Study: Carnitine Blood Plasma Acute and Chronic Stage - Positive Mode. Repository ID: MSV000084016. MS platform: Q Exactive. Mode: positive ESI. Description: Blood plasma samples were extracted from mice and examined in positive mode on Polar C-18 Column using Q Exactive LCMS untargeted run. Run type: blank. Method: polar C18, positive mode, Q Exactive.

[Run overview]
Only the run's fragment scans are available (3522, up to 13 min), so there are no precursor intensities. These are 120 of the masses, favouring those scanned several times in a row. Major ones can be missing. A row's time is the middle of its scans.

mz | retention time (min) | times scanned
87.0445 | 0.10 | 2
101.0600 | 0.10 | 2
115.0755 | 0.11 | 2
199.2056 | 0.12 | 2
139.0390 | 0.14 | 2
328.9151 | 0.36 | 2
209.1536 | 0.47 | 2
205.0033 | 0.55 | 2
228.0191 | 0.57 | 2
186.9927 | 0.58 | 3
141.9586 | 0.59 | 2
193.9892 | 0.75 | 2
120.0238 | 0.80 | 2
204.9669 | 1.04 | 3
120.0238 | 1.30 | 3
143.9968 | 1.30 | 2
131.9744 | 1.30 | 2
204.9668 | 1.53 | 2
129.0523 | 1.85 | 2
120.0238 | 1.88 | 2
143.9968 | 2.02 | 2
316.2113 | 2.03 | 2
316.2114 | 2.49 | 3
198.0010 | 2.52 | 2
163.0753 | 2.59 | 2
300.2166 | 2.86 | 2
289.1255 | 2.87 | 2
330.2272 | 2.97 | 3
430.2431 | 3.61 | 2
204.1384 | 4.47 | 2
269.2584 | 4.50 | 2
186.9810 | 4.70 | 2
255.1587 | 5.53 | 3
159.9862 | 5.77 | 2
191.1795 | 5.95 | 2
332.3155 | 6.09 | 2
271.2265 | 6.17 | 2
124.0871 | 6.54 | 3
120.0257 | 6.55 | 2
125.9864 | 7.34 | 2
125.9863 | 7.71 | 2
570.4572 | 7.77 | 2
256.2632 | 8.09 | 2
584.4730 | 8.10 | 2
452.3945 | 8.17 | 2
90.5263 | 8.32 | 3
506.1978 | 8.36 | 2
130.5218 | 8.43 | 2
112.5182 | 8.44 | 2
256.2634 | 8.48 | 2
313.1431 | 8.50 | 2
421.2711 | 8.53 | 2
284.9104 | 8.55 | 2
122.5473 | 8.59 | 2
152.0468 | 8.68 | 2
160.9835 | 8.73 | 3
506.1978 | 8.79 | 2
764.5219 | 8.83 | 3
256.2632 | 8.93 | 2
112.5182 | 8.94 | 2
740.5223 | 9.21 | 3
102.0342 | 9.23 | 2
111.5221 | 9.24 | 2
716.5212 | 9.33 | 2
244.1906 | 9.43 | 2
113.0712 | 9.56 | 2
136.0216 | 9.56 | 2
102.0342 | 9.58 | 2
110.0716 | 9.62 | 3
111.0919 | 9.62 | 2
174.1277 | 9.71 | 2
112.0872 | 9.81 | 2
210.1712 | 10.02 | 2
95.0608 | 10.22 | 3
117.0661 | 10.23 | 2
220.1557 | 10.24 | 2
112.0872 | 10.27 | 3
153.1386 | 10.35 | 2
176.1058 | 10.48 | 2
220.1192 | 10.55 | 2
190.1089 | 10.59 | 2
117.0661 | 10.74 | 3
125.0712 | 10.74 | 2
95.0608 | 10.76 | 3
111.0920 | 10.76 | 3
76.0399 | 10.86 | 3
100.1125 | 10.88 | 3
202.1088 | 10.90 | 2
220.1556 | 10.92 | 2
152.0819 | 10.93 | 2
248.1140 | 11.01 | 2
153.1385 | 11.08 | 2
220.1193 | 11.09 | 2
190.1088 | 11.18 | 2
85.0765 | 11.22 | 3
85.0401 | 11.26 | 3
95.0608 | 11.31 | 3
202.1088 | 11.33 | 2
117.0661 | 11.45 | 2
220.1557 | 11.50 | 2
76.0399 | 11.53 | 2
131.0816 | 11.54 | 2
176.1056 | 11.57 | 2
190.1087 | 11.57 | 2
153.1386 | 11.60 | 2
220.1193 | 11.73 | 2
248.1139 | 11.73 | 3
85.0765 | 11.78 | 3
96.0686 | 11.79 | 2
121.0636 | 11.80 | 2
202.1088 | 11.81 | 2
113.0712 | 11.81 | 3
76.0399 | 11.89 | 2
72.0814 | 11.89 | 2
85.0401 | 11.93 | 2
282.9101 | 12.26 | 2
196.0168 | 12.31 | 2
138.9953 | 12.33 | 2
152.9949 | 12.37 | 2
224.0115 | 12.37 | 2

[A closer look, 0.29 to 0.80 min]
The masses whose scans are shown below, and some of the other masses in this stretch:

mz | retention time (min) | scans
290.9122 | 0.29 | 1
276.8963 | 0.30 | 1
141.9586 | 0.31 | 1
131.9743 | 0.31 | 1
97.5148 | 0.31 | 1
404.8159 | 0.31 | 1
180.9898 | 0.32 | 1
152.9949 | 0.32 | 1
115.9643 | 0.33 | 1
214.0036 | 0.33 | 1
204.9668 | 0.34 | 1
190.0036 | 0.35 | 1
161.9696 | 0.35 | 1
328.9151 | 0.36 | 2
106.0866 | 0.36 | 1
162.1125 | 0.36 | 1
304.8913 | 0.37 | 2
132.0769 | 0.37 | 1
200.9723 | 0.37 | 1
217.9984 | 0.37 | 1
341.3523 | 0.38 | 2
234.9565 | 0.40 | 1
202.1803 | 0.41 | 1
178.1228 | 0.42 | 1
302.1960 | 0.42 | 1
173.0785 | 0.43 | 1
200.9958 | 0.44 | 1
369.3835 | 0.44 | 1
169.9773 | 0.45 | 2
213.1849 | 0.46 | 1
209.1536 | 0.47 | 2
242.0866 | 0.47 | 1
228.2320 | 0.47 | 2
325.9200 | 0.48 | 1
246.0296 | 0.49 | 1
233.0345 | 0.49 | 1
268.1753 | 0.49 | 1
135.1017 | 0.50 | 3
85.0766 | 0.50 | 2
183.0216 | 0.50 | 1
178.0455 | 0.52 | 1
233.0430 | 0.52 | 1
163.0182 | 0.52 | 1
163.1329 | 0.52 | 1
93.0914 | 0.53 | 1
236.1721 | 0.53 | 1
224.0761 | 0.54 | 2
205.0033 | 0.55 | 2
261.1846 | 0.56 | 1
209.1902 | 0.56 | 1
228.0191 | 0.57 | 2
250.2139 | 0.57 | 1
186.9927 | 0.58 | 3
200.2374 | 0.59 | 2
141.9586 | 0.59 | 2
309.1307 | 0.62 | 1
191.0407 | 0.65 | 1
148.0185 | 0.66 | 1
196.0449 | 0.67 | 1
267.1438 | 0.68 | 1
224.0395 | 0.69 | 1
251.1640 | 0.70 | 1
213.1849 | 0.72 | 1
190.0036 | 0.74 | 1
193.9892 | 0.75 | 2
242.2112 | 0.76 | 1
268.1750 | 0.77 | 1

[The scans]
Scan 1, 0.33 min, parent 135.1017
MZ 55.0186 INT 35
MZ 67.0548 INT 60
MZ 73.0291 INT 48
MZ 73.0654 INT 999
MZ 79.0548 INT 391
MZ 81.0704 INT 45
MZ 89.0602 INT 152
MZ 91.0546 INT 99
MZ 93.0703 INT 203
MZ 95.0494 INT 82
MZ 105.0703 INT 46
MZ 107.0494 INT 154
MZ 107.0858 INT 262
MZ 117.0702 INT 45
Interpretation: Likely 2-(2-Ethoxyethoxy)ethanol, CCOCCOCCO (C6H14O3, [M+H]+). (p = 0.77). Likely class: Organooxygen compounds.
Peak assignments:
  67.0548 C5H7+
  73.0291 C3H5O2+
  73.0654 C4H9O+ (piece *CCOCC)
  81.0704 C6H9+ (3 H2O lost)
  89.0602 C4H9O2+ (C2H6O lost)
Ranked candidates for C6H14O3 [M+H]+:
  2-(2-Ethoxyethoxy)ethanol, CCOCCOCCO 0.77
  other 0.23

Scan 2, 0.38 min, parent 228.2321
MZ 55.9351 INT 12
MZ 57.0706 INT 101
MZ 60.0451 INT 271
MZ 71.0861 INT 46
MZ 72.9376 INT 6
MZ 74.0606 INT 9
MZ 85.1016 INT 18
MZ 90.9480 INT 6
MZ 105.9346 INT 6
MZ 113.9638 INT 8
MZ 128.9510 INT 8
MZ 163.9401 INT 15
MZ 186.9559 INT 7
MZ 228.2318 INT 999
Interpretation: Ion C14H30NO+, likely [M+H]+ of C14H29NO; structure open. (p = 0.94).
Peak assignments:
  57.0706 C4H9+
  60.0451 C2H6NO+
  71.0861 C5H11+
  85.1016 C6H13+
  228.2318 C14H30NO+ (precursor)
Ranked candidates for C14H29NO [M+H]+:
  N-dodecylacetamide, CCCCCCCCCCCCNC(C)=O 0.48
  other 0.52

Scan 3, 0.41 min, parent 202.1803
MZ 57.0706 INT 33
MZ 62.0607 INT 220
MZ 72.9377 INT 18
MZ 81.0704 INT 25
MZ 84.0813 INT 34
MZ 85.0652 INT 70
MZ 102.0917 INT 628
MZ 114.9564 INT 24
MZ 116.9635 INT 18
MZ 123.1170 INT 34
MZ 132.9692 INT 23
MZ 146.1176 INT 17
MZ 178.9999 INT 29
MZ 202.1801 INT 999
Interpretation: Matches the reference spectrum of 4-Hydroxy-1-(2-hydroxyethyl)-2,2,6,6-tetramethylpiperidine. Formula C11H23NO2, ion [M+H]+, structure CC1(C)CC(O)CC(C)(C)N1CCO.
Peak assignments:
  57.0706 C4H9+
  62.0607 C2H8NO+
  81.0704 C6H9+
  84.0813 C5H10N+ tetrahydropyridinium (piperidine type)
  85.0652 C5H9O+
  102.0917 C5H12NO+
  123.1170 C9H15+
  146.1176 C7H16NO2+ (C4H8 lost)
  202.1801 C11H24NO2+ (precursor)

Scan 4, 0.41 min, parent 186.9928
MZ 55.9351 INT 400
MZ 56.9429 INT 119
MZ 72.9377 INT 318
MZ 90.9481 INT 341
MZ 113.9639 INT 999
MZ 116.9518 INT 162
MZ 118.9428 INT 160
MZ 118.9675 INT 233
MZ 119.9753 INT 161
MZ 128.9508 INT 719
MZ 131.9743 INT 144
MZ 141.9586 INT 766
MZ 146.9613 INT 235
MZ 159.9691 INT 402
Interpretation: Reads as inorganic or metal-containing ion. (p = 0.80)

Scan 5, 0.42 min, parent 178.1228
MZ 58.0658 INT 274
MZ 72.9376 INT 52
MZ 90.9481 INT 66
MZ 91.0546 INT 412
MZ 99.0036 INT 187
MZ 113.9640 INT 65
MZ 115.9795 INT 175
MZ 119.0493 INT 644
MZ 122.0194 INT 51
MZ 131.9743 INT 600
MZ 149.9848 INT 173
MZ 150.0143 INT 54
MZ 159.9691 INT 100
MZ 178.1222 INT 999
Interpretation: The ion is C11H16NO+.

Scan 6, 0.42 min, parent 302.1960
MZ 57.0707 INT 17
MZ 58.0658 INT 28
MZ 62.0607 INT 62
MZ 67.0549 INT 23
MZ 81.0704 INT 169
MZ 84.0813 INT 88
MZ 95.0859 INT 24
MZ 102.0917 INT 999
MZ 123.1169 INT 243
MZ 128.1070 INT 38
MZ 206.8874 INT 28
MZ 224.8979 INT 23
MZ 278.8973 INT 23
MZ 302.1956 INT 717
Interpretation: Tentatively CC1(C)CC(OC(=O)CCC(=O)O)CC(C)(C)N1CCO or a related isomer (C15H27NO5, [M+H]+). (p = 0.52).
Peak assignments:
  62.0607 C2H8NO+
  81.0704 C6H9+
  84.0813 C5H10N+
  102.0917 C5H12NO+
  123.1169 C9H15+
  302.1956 C15H28NO5+ (precursor)
Ranked candidates for C15H27NO5 [M+H]+:
  CC1(C)CC(OC(=O)CCC(=O)O)CC(C)(C)N1CCO 0.38
  CC1(C)CC(O)CC(C)(C)N1CCOC(=O)CCC(=O)O 0.05
  CCON1C(C)(C)CC(OC(=O)CCC(=O)O)CC1(C)C 0.04
  CC(O)N1C(C)(C)CC(OC(=O)CCC(=O)O)CC1(C)C 0.03
  other 0.50

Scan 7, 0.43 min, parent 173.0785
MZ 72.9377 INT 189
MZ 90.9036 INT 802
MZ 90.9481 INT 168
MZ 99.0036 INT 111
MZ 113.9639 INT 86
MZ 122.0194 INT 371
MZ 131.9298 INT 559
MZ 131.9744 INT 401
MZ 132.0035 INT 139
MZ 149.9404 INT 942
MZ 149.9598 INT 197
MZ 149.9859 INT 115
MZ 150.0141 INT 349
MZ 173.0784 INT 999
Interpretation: Reads as inorganic or metal-containing ion. This scan alone may not settle the call. (p = 0.78)

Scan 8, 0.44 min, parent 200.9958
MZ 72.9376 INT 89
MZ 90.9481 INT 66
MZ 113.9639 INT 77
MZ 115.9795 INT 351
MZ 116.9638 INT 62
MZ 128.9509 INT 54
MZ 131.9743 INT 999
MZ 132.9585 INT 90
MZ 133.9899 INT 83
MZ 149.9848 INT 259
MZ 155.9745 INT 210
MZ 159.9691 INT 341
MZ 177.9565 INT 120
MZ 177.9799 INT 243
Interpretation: Reads as inorganic or metal-containing ion. (p = 0.80)

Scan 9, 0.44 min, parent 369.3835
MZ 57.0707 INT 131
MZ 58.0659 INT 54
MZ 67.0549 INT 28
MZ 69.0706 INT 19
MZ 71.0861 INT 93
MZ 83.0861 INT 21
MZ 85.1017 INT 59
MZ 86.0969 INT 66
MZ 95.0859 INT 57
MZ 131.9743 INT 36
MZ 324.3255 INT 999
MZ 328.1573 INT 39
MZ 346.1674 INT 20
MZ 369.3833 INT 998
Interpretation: [M+H]+ of C23H48N2O; probably Stearamidopropyl dimethylamine, CCCCCCCCCCCCCCCCCC(=O)NCCCN(C)C or a near isomer. (p = 0.72). Likely class: Fatty Acyls.
Peak assignments:
  57.0707 C4H9+
  58.0659 C3H8N+
  71.0861 C5H11+
  85.1017 C6H13+
  86.0969 C5H12N+
  95.0859 C7H11+
  324.3255 C21H42NO+ (C2H7N lost)
  369.3833 C23H49N2O+ (precursor)

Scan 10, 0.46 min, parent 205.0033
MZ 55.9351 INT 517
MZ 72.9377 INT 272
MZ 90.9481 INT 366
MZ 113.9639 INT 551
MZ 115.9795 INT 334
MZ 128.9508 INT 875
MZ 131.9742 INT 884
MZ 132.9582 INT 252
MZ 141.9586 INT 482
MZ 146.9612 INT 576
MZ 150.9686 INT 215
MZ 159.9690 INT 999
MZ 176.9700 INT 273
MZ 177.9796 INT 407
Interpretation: Reads as inorganic or metal-containing ion. (p = 0.80)

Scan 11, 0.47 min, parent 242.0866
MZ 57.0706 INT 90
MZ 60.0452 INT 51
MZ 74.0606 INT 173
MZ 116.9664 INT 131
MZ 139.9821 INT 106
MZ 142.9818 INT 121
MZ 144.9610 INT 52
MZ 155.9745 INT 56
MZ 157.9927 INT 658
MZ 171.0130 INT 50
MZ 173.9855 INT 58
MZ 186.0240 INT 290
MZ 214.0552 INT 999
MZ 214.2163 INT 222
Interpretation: Neutral losses: C2H4 to 214.0552, C4H8 to 186.0240. By mass alone: 74.0606 C3H8NO+, 60.0452 C2H6NO+, 57.0706 C4H9+. No confident formula. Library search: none.

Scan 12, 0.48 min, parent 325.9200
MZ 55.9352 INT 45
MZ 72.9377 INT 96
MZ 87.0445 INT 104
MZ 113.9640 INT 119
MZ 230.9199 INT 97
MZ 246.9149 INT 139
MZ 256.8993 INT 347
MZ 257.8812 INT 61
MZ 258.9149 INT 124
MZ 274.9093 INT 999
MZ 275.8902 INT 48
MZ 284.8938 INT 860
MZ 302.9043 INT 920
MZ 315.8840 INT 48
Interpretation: Reads as inorganic or metal-containing ion. (p = 0.80)

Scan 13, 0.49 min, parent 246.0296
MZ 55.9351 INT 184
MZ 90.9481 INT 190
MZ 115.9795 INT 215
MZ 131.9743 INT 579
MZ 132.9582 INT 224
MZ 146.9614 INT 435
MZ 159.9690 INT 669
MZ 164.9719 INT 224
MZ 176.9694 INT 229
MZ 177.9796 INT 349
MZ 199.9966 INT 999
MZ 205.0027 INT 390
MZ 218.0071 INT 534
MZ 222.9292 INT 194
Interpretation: Reads as inorganic or metal-containing ion. (p = 0.65)

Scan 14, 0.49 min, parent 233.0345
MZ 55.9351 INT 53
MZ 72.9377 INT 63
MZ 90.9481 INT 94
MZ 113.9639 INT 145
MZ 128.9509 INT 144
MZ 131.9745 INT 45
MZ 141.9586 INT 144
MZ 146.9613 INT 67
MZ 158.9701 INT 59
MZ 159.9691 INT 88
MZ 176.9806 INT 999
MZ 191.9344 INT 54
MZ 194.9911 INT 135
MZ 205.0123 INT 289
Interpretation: Reads as inorganic or metal-containing ion. (p = 0.80)

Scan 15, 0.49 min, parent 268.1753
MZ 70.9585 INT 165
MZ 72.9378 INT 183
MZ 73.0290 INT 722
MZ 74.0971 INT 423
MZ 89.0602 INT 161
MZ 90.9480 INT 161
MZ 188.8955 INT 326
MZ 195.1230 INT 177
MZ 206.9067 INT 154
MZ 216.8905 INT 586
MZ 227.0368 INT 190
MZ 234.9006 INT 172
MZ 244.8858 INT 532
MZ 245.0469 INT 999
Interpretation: By mass alone: 89.0602 C4H9O2+, 74.0971 C4H12N+. Often a marker: 89.0602 (polyethylene glycol unit); isomers are possible. No confident formula. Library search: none.

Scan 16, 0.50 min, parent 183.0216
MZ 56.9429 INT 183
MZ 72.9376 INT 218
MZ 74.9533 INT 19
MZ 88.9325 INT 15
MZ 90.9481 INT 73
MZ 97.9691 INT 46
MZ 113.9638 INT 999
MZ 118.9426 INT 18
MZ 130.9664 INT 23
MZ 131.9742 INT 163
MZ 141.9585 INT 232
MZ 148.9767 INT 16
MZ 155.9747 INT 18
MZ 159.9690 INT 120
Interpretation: Reads as inorganic or metal-containing ion. (p = 0.80)

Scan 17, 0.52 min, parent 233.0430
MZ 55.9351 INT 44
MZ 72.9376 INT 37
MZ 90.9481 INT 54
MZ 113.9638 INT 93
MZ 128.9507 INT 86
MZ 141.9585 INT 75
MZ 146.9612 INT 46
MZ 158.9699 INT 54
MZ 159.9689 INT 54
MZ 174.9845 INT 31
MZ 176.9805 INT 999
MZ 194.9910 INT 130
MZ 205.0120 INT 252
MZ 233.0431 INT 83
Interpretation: Reads as inorganic or metal-containing ion. (p = 0.65)

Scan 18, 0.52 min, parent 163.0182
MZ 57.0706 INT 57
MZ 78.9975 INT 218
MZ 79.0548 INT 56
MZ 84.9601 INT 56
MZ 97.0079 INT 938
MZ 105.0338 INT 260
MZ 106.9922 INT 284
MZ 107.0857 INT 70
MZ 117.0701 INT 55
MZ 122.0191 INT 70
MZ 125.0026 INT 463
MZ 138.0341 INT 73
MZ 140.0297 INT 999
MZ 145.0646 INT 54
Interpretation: By mass alone: 79.0548 C6H7+. No confident formula. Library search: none.

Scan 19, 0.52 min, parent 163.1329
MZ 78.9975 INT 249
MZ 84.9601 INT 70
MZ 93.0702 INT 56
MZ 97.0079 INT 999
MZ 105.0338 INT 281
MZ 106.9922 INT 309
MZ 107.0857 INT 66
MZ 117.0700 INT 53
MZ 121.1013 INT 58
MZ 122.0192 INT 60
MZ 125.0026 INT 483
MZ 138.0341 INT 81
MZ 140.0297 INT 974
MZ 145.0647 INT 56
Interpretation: Tentative composition C8H19O3+. Much of the strong signal is not assigned to this ion.

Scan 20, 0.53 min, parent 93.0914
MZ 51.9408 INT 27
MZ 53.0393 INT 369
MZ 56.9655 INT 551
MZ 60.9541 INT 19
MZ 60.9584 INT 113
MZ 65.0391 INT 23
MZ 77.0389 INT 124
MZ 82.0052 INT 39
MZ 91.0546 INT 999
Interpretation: No confident formula. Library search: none.

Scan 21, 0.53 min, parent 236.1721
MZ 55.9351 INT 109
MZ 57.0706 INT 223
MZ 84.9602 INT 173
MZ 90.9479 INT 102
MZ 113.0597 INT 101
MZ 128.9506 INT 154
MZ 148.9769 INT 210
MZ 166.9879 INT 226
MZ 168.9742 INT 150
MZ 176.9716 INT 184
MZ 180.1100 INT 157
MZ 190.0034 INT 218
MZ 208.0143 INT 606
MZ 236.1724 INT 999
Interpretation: Tentative composition C15H23O2+. What was isolated is the M+1 isotope of that ion.

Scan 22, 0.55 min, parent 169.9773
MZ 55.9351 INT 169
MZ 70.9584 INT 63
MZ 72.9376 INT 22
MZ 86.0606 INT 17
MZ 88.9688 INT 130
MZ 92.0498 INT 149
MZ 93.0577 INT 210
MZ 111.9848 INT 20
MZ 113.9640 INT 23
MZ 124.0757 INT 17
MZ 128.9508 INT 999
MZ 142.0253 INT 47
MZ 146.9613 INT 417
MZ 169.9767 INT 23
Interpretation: Reads as inorganic or metal-containing ion. (p = 0.80)

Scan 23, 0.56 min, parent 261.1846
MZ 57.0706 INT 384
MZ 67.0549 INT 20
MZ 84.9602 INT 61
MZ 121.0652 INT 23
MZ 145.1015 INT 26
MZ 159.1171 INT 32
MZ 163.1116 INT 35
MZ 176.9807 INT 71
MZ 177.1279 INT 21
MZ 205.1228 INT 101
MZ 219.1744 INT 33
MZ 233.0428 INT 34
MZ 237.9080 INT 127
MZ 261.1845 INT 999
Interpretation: Tentative composition C17H25O2+. The call may need more than this one scan. (p = 0.57).
Peak assignments:
  57.0706 C4H9+
  67.0549 C5H7+
  121.0652 C8H9O+
  145.1015 C11H13+
  159.1171 C12H15+
  163.1116 C11H15O+ (C6H10O lost)
  177.1279 C12H17O+ (C5H8O lost)
  205.1228 C13H17O2+ (C4H8 lost)
  219.1744 C15H23O+ (C2H2O lost)
  261.1845 C17H25O2+ (precursor)

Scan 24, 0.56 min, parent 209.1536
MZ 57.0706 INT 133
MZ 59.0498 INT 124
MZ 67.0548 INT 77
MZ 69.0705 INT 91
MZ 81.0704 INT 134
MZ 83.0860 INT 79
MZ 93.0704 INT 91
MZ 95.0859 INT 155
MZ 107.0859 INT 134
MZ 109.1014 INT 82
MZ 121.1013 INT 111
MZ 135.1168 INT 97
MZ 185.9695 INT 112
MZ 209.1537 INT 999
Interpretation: Ion C13H21O2+, likely [M+H]+ of C13H20O2; structure open. (p = 0.72).
Peak assignments:
  57.0706 C4H9+
  59.0498 C3H7O+
  67.0548 C5H7+
  69.0705 C5H9+
  81.0704 C6H9+
  83.0860 C6H11+
  93.0704 C7H9+
  95.0859 C7H11+
  107.0859 C8H11+
  109.1014 C8H13+
  121.1013 C9H13+ (C4H8O2 lost)
  135.1168 C10H15+ (C3H6O2 lost)
  209.1537 C13H21O2+ (precursor)

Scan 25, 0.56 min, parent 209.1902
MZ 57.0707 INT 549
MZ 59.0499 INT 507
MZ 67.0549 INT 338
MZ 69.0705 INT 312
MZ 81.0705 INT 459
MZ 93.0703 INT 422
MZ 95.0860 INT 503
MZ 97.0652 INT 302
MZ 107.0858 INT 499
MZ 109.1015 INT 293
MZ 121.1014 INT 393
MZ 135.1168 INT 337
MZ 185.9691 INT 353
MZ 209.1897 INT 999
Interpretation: The ion is C14H25O+. (p = 1.00).
Peak assignments:
  57.0707 C4H9+
  59.0499 C3H7O+
  67.0549 C5H7+
  69.0705 C5H9+
  81.0705 C6H9+
  93.0703 C7H9+
  95.0860 C7H11+
  97.0652 C6H9O+
  107.0858 C8H11+
  109.1015 C8H13+
  121.1014 C9H13+ (C5H12O lost)
  135.1168 C10H15+ (C4H10O lost)
  209.1897 C14H25O+ (precursor)

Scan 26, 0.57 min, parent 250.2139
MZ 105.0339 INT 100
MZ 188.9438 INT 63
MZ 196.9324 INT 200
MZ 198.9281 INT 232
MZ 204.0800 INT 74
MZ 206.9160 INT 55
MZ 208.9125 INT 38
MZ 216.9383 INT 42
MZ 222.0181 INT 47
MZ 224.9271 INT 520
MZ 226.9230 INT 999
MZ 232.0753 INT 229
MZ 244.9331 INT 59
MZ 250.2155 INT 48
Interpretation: The ion is C14H29NNaO+. This ion alone may not settle the call. Much of the strong signal is not assigned to this ion.

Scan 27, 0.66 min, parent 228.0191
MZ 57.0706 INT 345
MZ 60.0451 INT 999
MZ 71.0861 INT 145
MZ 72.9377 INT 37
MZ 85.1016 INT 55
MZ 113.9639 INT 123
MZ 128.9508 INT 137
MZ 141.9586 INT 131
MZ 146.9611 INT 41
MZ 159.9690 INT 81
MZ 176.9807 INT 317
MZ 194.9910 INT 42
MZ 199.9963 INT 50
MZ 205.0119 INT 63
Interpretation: Reads as inorganic or metal-containing ion. (p = 0.80)

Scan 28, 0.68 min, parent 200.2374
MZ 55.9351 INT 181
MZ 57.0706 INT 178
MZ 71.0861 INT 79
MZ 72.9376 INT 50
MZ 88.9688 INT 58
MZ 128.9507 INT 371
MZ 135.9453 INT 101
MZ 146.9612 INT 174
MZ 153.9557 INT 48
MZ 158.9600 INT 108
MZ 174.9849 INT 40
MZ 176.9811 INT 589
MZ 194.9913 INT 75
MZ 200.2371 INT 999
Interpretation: Tentative composition C13H30N+. This scan alone may not settle the call.

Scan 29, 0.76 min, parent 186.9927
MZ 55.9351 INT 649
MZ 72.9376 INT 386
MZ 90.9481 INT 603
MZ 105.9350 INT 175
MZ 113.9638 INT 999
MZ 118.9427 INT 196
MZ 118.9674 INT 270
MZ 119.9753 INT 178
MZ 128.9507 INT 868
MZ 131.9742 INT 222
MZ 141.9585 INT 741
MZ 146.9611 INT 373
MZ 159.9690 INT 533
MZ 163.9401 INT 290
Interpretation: Reads as inorganic or metal-containing ion. (p = 0.80)

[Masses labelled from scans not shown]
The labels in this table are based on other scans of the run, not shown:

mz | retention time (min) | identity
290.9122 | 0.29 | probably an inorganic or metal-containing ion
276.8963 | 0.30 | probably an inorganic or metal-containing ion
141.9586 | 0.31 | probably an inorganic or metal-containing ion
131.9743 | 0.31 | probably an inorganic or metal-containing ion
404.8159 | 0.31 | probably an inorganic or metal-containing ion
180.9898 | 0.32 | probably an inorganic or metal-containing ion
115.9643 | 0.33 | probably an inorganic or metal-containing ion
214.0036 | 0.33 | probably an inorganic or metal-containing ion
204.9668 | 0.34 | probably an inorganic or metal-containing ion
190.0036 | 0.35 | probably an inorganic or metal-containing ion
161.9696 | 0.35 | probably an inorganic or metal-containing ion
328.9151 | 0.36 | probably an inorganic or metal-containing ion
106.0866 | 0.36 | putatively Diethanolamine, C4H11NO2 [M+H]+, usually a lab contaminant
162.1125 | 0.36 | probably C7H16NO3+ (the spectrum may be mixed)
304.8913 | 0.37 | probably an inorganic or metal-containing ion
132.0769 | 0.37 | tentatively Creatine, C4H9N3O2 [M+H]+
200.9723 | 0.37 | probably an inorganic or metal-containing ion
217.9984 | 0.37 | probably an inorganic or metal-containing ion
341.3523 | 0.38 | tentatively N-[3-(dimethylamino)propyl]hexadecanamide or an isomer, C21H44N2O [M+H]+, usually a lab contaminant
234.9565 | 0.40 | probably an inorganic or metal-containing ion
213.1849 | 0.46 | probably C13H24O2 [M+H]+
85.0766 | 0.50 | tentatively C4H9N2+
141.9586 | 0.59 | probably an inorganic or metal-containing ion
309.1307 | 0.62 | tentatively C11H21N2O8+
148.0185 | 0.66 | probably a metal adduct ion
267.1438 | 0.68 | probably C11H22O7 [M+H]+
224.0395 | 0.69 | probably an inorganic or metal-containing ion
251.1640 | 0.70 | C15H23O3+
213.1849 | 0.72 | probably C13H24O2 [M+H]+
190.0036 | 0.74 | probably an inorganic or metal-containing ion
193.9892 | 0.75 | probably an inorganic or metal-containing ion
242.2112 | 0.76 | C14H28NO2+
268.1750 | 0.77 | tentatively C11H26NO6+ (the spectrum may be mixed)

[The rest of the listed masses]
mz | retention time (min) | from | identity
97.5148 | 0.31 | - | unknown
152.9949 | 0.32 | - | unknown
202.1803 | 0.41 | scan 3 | putatively 4-Hydroxy-1-(2-hydroxyethyl)-2,2,6,6-tetramethylpiperidine, C11H23NO2 [M+H]+, usually a lab contaminant
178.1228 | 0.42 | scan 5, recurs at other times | probably C11H16NO+ (perhaps background, or a peak's tail)
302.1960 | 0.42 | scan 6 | tentatively CC1(C)CC(OC(=O)CCC(=O)O)CC(C)(C)N1CCO or an isomer, C15H27NO5 [M+H]+, usually a lab contaminant
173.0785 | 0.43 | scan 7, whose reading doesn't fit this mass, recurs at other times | unknown (perhaps background, or a peak's tail)
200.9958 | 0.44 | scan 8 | probably an inorganic or metal-containing ion
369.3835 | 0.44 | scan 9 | likely Stearamidopropyl dimethylamine or an isomer, C23H48N2O [M+H]+, usually a lab contaminant
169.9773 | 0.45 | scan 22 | probably an inorganic or metal-containing ion
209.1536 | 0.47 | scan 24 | probably C13H20O2 [M+H]+
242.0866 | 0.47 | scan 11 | unknown
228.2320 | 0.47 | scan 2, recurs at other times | probably C14H29NO [M+H]+ (perhaps background, or a peak's tail)
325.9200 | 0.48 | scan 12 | probably an inorganic or metal-containing ion
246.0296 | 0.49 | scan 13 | probably an inorganic or metal-containing ion
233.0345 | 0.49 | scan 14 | probably an inorganic or metal-containing ion
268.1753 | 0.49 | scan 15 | unknown
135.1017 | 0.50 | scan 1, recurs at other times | likely 2-(2-Ethoxyethoxy)ethanol, C6H14O3 [M+H]+, usually a lab contaminant (perhaps background, or a peak's tail)
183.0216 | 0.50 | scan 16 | probably an inorganic or metal-containing ion
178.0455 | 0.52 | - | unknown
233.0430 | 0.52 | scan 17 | probably an inorganic or metal-containing ion
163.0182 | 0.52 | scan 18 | unknown
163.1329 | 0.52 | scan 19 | tentatively C8H19O3+ (the spectrum may be mixed)
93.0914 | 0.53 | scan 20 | unknown
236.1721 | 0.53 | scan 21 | perhaps an isotope peak of C15H23O2+
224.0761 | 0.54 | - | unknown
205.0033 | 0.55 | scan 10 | probably an inorganic or metal-containing ion
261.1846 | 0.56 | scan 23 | tentatively C17H25O2+
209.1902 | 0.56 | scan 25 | C14H25O+
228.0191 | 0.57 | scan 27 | probably an inorganic or metal-containing ion
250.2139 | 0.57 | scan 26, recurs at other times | probably C14H29NNaO+ (the spectrum may be mixed) (perhaps background, or a peak's tail)
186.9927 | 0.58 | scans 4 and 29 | probably an inorganic or metal-containing ion
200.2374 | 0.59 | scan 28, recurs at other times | tentatively C13H30N+ (perhaps background, or a peak's tail)
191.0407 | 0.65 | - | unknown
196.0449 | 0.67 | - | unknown